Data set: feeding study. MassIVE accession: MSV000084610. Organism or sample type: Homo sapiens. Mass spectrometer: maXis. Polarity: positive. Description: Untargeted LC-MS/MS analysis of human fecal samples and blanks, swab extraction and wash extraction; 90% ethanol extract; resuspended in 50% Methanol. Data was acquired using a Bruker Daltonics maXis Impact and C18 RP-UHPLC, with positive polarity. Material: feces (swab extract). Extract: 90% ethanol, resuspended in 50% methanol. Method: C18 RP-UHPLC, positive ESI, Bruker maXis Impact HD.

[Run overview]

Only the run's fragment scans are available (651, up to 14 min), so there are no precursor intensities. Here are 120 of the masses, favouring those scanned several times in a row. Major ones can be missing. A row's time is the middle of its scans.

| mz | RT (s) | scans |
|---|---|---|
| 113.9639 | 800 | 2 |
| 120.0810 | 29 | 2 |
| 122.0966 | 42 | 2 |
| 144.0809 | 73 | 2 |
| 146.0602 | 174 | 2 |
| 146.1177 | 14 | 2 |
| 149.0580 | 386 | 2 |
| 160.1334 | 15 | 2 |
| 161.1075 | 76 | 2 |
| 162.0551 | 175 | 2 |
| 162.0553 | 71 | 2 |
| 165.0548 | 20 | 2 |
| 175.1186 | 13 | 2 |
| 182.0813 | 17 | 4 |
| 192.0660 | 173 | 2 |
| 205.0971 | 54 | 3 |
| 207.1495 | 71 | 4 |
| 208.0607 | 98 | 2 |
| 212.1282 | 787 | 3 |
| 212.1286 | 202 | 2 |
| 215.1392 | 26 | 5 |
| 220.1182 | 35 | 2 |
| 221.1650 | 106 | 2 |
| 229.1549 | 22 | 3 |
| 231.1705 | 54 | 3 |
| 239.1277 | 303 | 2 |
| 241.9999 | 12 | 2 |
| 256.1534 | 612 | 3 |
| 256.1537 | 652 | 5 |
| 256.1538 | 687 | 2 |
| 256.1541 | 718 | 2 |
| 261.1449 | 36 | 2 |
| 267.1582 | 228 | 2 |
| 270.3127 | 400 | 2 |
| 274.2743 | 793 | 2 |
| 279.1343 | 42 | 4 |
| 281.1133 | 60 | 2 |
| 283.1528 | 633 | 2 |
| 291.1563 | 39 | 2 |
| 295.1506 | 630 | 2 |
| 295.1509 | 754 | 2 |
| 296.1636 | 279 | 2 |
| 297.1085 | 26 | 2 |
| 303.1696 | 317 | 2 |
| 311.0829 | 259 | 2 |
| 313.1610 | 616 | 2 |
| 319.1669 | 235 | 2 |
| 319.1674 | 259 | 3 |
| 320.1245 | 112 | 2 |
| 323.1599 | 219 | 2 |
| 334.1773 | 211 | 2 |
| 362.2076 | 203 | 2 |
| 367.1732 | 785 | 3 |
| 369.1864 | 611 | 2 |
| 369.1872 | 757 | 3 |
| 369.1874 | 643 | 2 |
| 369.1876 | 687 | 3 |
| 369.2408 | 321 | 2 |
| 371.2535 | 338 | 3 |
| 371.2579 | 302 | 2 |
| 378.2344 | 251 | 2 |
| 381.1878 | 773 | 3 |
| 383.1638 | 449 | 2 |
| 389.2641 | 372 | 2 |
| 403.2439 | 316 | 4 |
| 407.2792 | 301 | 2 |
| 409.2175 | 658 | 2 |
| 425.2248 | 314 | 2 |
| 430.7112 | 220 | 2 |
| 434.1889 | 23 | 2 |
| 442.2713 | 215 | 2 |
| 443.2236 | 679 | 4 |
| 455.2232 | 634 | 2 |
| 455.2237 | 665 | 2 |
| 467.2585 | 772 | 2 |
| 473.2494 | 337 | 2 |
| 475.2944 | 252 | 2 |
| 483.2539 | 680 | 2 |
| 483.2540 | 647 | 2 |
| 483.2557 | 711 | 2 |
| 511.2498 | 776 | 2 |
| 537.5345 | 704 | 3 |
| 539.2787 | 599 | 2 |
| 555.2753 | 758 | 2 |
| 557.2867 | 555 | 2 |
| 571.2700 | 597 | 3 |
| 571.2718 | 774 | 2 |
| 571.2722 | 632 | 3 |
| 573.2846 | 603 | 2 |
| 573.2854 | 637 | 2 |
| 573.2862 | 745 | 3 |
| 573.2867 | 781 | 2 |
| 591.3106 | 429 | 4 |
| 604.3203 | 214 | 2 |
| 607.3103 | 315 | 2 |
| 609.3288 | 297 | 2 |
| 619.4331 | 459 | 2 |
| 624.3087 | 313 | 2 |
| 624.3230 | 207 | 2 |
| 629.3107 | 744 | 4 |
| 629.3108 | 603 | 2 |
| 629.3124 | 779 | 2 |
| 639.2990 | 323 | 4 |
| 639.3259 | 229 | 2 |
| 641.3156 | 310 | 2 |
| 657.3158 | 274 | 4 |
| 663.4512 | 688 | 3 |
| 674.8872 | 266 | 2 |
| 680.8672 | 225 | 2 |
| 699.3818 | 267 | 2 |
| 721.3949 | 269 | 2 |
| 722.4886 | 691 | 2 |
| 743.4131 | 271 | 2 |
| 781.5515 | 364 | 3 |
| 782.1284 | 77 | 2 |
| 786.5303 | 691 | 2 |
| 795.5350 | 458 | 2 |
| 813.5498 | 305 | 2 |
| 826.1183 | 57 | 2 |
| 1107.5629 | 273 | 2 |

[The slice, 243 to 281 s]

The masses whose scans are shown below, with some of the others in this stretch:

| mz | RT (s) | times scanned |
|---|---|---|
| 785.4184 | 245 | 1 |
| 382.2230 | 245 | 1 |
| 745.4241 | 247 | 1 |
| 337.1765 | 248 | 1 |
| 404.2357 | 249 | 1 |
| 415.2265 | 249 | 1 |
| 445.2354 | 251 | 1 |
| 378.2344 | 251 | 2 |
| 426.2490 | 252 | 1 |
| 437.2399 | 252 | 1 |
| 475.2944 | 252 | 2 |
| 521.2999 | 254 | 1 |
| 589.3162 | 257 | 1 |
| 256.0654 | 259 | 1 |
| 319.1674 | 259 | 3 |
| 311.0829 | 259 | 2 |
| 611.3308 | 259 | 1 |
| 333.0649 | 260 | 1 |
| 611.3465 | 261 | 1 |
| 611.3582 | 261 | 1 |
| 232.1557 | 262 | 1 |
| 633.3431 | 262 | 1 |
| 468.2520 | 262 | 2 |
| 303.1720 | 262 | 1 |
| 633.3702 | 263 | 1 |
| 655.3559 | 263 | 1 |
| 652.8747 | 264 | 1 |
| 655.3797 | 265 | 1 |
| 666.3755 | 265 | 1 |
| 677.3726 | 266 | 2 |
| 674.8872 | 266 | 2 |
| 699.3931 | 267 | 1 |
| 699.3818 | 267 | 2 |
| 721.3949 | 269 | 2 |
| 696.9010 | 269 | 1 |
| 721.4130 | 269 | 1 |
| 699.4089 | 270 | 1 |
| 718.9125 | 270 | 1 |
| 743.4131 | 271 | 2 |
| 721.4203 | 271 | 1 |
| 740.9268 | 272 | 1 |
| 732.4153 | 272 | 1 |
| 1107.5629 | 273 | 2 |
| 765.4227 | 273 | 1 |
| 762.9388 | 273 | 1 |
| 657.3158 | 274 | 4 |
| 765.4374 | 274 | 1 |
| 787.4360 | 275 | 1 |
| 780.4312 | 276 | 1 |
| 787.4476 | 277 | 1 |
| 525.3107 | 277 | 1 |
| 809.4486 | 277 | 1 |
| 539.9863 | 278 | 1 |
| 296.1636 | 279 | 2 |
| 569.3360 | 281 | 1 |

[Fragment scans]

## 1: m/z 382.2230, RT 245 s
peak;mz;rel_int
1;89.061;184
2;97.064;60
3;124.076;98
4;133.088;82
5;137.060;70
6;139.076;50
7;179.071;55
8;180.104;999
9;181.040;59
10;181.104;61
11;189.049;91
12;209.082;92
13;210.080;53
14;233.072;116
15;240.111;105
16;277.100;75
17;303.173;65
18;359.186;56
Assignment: Best ion formula, uncertain: C20H32NO6+. Much of the strong signal is not assigned to this ion.

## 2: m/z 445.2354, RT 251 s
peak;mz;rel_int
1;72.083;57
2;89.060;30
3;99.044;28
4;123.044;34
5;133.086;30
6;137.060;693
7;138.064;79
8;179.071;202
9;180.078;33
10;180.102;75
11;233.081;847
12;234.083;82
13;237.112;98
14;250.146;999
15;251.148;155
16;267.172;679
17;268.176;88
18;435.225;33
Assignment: C24H33N2O6+; most likely C24H32N2O6 as [M+H]+. No structure assigned.
Peak assignments:
250.146 C17H18N2+•
237.112 C13H17O4+
233.081 C13H13O4+
180.102 C10H14NO2+
179.071 C10H11O3+
Possible structures for C24H32N2O6 [M+H]+ (probability):
JBIR-94, COc1cc(CCC(=O)NCCCCNC(=O)CCc2ccc(O)c(OC)c2)ccc1O (45%)
COc1ccc(CCC(=O)NCCCCNC(=O)CCc2ccc(OC)c(O)c2)cc1O (in silico) (4%)
other (51%)

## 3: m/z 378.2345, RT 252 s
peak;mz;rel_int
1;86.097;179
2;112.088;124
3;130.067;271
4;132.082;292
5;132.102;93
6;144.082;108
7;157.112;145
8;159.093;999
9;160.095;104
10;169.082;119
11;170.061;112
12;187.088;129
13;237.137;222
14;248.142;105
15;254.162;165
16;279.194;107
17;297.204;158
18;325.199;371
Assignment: Fragments with one fitting formula: 132.102 C6H14NO2+, 86.097 C5H12N+. Possible markers: 86.097 (leucine or isoleucine immonium).

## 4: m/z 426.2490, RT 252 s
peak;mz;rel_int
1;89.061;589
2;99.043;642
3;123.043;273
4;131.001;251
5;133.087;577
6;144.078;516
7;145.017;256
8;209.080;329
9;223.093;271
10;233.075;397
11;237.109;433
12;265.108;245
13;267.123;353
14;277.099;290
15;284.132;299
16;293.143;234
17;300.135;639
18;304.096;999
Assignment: Best ion formula, uncertain: C22H36NO7+.

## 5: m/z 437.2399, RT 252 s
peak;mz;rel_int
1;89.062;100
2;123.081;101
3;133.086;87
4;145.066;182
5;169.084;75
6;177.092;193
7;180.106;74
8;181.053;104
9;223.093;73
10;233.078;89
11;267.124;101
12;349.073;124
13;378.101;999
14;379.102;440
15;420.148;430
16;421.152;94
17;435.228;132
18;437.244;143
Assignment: No confident match or formula.

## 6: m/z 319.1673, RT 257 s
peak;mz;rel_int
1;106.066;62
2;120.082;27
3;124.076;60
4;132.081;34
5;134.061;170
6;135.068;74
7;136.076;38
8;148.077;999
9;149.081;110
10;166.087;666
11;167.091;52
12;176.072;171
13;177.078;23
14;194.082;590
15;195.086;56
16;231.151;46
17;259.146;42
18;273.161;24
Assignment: Fragments with one fitting formula: 124.076 C7H10NO+, 106.066 C7H8N+.

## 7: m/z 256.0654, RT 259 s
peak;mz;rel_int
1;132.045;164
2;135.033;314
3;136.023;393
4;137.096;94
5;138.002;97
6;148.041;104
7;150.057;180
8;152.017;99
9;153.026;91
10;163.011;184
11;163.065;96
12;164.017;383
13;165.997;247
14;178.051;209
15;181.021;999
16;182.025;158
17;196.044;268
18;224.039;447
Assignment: Mass differences fit CH4O to 224.039, C2H4O2 to 196.044.

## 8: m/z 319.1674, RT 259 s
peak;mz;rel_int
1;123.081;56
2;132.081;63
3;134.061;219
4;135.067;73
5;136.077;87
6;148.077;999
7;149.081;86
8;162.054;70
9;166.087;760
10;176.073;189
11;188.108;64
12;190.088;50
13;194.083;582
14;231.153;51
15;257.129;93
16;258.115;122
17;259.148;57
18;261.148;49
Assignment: Fragments with one fitting formula: 166.087 C9H12NO2+, 132.081 C9H10N+.

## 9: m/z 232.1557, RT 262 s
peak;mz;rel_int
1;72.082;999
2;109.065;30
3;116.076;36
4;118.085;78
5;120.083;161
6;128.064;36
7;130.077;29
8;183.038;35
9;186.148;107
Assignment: Best ion formula, uncertain: C11H22NO4+. This spectrum alone may not be enough to confirm it.
Peak assignments:
72.082 C4H10N+

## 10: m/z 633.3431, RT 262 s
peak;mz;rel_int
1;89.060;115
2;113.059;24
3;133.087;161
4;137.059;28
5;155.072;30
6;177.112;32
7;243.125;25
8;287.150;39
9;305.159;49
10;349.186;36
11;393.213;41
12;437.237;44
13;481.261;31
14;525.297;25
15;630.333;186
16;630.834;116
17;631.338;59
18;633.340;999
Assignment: Fragments with one fitting formula: 133.087 C6H13O3+, 89.060 C4H9O2+. Possible markers: 133.087 (polyethylene glycol unit), 89.060 (polyethylene glycol unit).

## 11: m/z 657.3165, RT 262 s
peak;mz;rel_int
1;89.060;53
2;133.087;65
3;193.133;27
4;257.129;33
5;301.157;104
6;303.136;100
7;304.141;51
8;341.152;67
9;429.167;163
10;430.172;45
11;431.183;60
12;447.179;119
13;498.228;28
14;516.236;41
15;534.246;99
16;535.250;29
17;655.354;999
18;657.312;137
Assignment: Fragments with one fitting formula: 133.087 C6H13O3+, 89.060 C4H9O2+.

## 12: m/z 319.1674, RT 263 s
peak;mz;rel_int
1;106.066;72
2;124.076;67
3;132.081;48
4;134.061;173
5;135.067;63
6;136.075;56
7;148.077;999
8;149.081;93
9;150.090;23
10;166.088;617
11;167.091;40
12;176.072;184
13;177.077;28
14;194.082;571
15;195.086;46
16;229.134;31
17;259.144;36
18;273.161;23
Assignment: C17H23N2O4+; most likely C17H22N2O4 as [M+H]+. No structure assigned.
Peak assignments:
194.082 C10H12NO3+
176.072 C10H10NO2+
148.077 C9H10NO+
134.061 C8H8NO+
132.081 C9H10N+
124.076 C7H10NO+
106.066 C7H8N+

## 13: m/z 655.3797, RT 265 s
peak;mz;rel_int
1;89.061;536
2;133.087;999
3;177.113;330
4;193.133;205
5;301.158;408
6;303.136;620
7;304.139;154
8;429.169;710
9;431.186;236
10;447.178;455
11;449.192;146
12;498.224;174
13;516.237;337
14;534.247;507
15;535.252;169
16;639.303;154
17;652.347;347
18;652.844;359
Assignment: Fragments with one fitting formula: 133.087 C6H13O3+, 89.061 C4H9O2+. Possible markers: 133.087 (polyethylene glycol unit), 89.061 (polyethylene glycol unit).

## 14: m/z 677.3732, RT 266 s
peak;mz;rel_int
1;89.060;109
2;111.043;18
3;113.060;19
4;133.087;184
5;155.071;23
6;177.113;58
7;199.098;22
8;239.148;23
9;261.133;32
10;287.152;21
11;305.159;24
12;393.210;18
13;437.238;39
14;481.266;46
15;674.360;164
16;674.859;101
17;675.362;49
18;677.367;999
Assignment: Fragments with one fitting formula: 133.087 C6H13O3+, 89.060 C4H9O2+. Possible markers: 133.087 (polyethylene glycol unit), 89.060 (polyethylene glycol unit).

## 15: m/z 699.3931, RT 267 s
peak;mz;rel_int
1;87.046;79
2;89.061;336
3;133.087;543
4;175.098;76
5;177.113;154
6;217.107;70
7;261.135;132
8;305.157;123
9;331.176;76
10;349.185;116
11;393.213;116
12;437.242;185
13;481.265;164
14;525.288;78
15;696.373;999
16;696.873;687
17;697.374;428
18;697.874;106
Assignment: Fragments with one fitting formula: 133.087 C6H13O3+. Possible markers: 133.087 (polyethylene glycol unit).

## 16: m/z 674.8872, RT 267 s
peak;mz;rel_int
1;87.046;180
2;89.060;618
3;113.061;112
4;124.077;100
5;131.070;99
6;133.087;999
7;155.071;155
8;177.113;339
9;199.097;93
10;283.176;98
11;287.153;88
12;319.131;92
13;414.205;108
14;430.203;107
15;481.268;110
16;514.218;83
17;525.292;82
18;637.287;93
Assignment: Fragments with one fitting formula: 133.087 C6H13O3+, 131.070 C6H11O3+, 89.060 C4H9O2+. Possible markers: 133.087 (polyethylene glycol unit), 89.060 (polyethylene glycol unit).

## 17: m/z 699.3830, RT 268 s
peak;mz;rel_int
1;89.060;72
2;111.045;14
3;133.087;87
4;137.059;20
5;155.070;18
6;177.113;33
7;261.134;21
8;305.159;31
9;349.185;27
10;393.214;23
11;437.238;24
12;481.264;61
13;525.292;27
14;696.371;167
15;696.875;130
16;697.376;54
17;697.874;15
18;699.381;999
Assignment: Fragments with one fitting formula: 155.070 C8H11O3+, 111.045 C6H7O2+, 89.060 C4H9O2+. Possible markers: 89.060 (polyethylene glycol unit).

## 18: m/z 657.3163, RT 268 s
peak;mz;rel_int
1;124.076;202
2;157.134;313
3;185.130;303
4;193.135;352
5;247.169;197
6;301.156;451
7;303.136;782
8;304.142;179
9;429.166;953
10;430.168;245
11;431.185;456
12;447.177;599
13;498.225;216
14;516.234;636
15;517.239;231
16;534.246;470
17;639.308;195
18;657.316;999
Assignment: Mass differences fit H2O to 639.308. Fragments with one fitting formula: 157.134 C8H17N2O+, 124.076 C7H10NO+.

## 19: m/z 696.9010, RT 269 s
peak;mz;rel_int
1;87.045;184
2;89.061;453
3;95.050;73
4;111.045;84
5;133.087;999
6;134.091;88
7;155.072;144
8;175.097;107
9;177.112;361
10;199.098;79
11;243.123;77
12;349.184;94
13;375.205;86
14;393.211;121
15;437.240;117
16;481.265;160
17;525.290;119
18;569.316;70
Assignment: Fragments with one fitting formula: 133.087 C6H13O3+, 111.045 C6H7O2+, 95.050 C6H7O+, 87.045 C4H7O2+. Possible markers: 133.087 (polyethylene glycol unit).

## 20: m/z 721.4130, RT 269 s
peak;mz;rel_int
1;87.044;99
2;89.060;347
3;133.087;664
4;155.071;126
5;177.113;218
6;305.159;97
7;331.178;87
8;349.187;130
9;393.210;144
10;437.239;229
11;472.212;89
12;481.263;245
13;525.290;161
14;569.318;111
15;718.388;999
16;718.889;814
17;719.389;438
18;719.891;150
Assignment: Fragments with one fitting formula: 133.087 C6H13O3+, 89.060 C4H9O2+, 87.044 C4H7O2+. Possible markers: 133.087 (polyethylene glycol unit), 89.060 (polyethylene glycol unit).

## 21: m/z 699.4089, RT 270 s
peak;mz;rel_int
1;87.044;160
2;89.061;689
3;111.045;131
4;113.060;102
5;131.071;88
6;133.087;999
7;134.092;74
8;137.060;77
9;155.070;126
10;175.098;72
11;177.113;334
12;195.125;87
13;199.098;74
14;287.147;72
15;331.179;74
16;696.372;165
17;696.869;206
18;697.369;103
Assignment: Fragments with one fitting formula: 155.070 C8H11O3+, 131.071 C6H11O3+, 113.060 C6H9O2+, 89.061 C4H9O2+, 87.044 C4H7O2+. Possible markers: 89.061 (polyethylene glycol unit).

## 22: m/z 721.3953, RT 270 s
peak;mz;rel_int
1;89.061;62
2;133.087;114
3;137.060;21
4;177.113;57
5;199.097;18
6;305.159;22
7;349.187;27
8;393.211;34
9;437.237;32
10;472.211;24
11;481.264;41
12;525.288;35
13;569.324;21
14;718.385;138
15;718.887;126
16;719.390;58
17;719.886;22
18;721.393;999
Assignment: Fragments with one fitting formula: 133.087 C6H13O3+. Possible markers: 133.087 (polyethylene glycol unit).

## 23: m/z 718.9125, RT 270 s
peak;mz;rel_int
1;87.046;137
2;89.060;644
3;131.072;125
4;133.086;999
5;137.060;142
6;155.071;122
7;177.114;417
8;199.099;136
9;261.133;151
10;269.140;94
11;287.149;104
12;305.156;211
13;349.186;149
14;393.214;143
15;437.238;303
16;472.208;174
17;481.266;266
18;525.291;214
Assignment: Fragments with one fitting formula: 155.071 C8H11O3+, 133.086 C6H13O3+, 89.060 C4H9O2+. Possible markers: 133.086 (polyethylene glycol unit), 89.060 (polyethylene glycol unit).

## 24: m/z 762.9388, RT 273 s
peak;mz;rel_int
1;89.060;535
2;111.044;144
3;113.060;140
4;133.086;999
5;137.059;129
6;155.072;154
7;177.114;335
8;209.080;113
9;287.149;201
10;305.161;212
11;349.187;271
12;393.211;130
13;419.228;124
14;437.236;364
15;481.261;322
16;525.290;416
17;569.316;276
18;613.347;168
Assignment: Fragments with one fitting formula: 133.086 C6H13O3+, 113.060 C6H9O2+, 111.044 C6H7O2+, 89.060 C4H9O2+. Possible markers: 133.086 (polyethylene glycol unit), 89.060 (polyethylene glycol unit).

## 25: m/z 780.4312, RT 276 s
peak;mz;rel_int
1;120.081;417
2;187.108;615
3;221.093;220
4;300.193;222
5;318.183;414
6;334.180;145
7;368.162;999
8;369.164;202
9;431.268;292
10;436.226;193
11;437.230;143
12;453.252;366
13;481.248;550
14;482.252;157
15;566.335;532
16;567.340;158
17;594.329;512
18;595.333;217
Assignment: C40H58N7O9+; most likely C40H57N7O9 as [M+H]+. No structure assigned. Likely class: Polypeptides.
Peak assignments:
594.329 C32H44N5O6+
481.248 C31H33N2O3+
334.180 C22H24NO2+
221.093 C11H13N2O3+
187.108 C8H15N2O3+
120.081 C8H10N+

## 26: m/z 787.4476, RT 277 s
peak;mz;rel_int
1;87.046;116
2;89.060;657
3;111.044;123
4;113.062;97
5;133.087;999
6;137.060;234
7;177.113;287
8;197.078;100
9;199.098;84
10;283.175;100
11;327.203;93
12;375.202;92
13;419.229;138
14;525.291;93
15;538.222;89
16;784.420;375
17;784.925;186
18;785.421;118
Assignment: Fragments with one fitting formula: 133.087 C6H13O3+, 89.060 C4H9O2+. Possible markers: 133.087 (polyethylene glycol unit), 89.060 (polyethylene glycol unit).

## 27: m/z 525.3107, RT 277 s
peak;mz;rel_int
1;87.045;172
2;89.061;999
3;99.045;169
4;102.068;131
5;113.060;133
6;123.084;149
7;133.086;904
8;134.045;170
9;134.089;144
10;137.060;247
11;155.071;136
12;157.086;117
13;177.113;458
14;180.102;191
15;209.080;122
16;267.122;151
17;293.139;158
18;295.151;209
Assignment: Fragments with one fitting formula: 155.071 C8H11O3+, 133.086 C6H13O3+, 113.060 C6H9O2+, 99.045 C5H7O2+. Possible markers: 133.086 (polyethylene glycol unit).

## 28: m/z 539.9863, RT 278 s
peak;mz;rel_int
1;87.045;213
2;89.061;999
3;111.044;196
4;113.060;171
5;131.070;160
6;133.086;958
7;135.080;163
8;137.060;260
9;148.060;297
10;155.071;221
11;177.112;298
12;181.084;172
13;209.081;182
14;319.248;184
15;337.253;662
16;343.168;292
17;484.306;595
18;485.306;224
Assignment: Fragments with one fitting formula: 155.071 C8H11O3+, 133.086 C6H13O3+, 113.060 C6H9O2+, 111.044 C6H7O2+, 89.061 C4H9O2+, 87.045 C4H7O2+. Possible markers: 133.086 (polyethylene glycol unit), 89.061 (polyethylene glycol unit).

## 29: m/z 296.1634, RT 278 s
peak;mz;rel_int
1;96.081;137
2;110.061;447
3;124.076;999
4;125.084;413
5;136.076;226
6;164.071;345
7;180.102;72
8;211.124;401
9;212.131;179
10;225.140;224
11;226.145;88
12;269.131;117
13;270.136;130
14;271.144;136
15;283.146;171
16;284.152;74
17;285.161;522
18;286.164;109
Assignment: Fragments with one fitting formula: 136.076 C8H10NO+, 124.076 C7H10NO+, 110.061 C6H8NO+, 96.081 C6H10N+. Possible markers: 136.076 (tyrosine immonium).

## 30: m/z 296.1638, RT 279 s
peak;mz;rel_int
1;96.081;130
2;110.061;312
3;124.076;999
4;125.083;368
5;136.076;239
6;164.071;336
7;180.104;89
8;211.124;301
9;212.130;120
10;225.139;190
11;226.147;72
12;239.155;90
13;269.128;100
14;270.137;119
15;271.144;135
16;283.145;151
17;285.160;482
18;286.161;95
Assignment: Fragments with one fitting formula: 136.076 C8H10NO+, 124.076 C7H10NO+, 110.061 C6H8NO+, 96.081 C6H10N+. Possible markers: 136.076 (tyrosine immonium).

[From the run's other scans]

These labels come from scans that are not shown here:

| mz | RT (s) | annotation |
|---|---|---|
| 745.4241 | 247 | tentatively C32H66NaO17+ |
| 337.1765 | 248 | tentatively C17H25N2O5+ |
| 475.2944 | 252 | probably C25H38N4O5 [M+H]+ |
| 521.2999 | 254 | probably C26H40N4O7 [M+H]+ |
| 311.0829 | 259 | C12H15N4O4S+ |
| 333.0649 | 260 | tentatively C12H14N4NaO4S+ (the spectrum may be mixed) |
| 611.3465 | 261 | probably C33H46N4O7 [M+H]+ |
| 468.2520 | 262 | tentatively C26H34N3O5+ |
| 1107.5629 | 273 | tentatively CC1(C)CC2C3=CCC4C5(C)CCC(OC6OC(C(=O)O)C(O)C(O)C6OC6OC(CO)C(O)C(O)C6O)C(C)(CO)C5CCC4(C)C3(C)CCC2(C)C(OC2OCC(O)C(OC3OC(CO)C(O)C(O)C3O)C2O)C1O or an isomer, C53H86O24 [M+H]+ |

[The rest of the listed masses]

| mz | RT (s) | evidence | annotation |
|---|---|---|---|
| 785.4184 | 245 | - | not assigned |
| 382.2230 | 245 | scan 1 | tentatively C20H32NO6+ (the spectrum may be mixed) |
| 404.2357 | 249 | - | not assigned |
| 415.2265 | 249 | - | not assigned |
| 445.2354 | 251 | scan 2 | probably C24H32N2O6 [M+H]+ |
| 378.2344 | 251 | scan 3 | not assigned |
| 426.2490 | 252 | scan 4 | tentatively C22H36NO7+ |
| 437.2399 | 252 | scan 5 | not assigned |
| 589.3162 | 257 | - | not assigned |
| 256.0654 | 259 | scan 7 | not assigned |
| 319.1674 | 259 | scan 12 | probably C17H22N2O4 [M+H]+ |
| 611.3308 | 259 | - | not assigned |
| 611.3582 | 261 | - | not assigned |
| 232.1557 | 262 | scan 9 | tentatively C11H22NO4+ |
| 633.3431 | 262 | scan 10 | not assigned |
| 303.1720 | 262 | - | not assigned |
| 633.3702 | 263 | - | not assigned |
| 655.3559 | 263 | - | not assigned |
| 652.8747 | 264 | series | likely an ethoxylated polymer, one of a series with steps of C2H4O |
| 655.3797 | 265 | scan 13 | not assigned |
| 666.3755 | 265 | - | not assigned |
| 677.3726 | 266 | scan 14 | not assigned |
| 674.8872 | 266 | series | likely an ethoxylated polymer, one of a series with steps of C2H4O |
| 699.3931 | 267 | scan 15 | not assigned |
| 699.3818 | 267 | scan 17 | not assigned |
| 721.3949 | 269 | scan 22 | not assigned |
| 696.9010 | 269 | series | likely an ethoxylated polymer, one of a series with steps of C2H4O |
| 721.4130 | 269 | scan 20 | not assigned |
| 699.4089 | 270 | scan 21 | not assigned |
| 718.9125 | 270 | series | likely an ethoxylated polymer, one of a series with steps of C2H4O |
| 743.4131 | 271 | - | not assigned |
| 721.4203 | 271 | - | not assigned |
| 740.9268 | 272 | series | likely an ethoxylated polymer, one of a series with steps of C2H4O |
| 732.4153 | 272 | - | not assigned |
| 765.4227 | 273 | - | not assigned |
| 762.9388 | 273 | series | likely an ethoxylated polymer, one of a series with steps of C2H4O |
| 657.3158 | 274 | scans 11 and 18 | not assigned |
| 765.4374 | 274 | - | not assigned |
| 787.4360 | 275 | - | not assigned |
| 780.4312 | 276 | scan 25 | probably C40H57N7O9 [M+H]+ |
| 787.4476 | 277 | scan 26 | not assigned |
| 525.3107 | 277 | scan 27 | not assigned |
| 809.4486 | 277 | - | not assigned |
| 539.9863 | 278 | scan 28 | not assigned |
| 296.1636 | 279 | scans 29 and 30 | not assigned |
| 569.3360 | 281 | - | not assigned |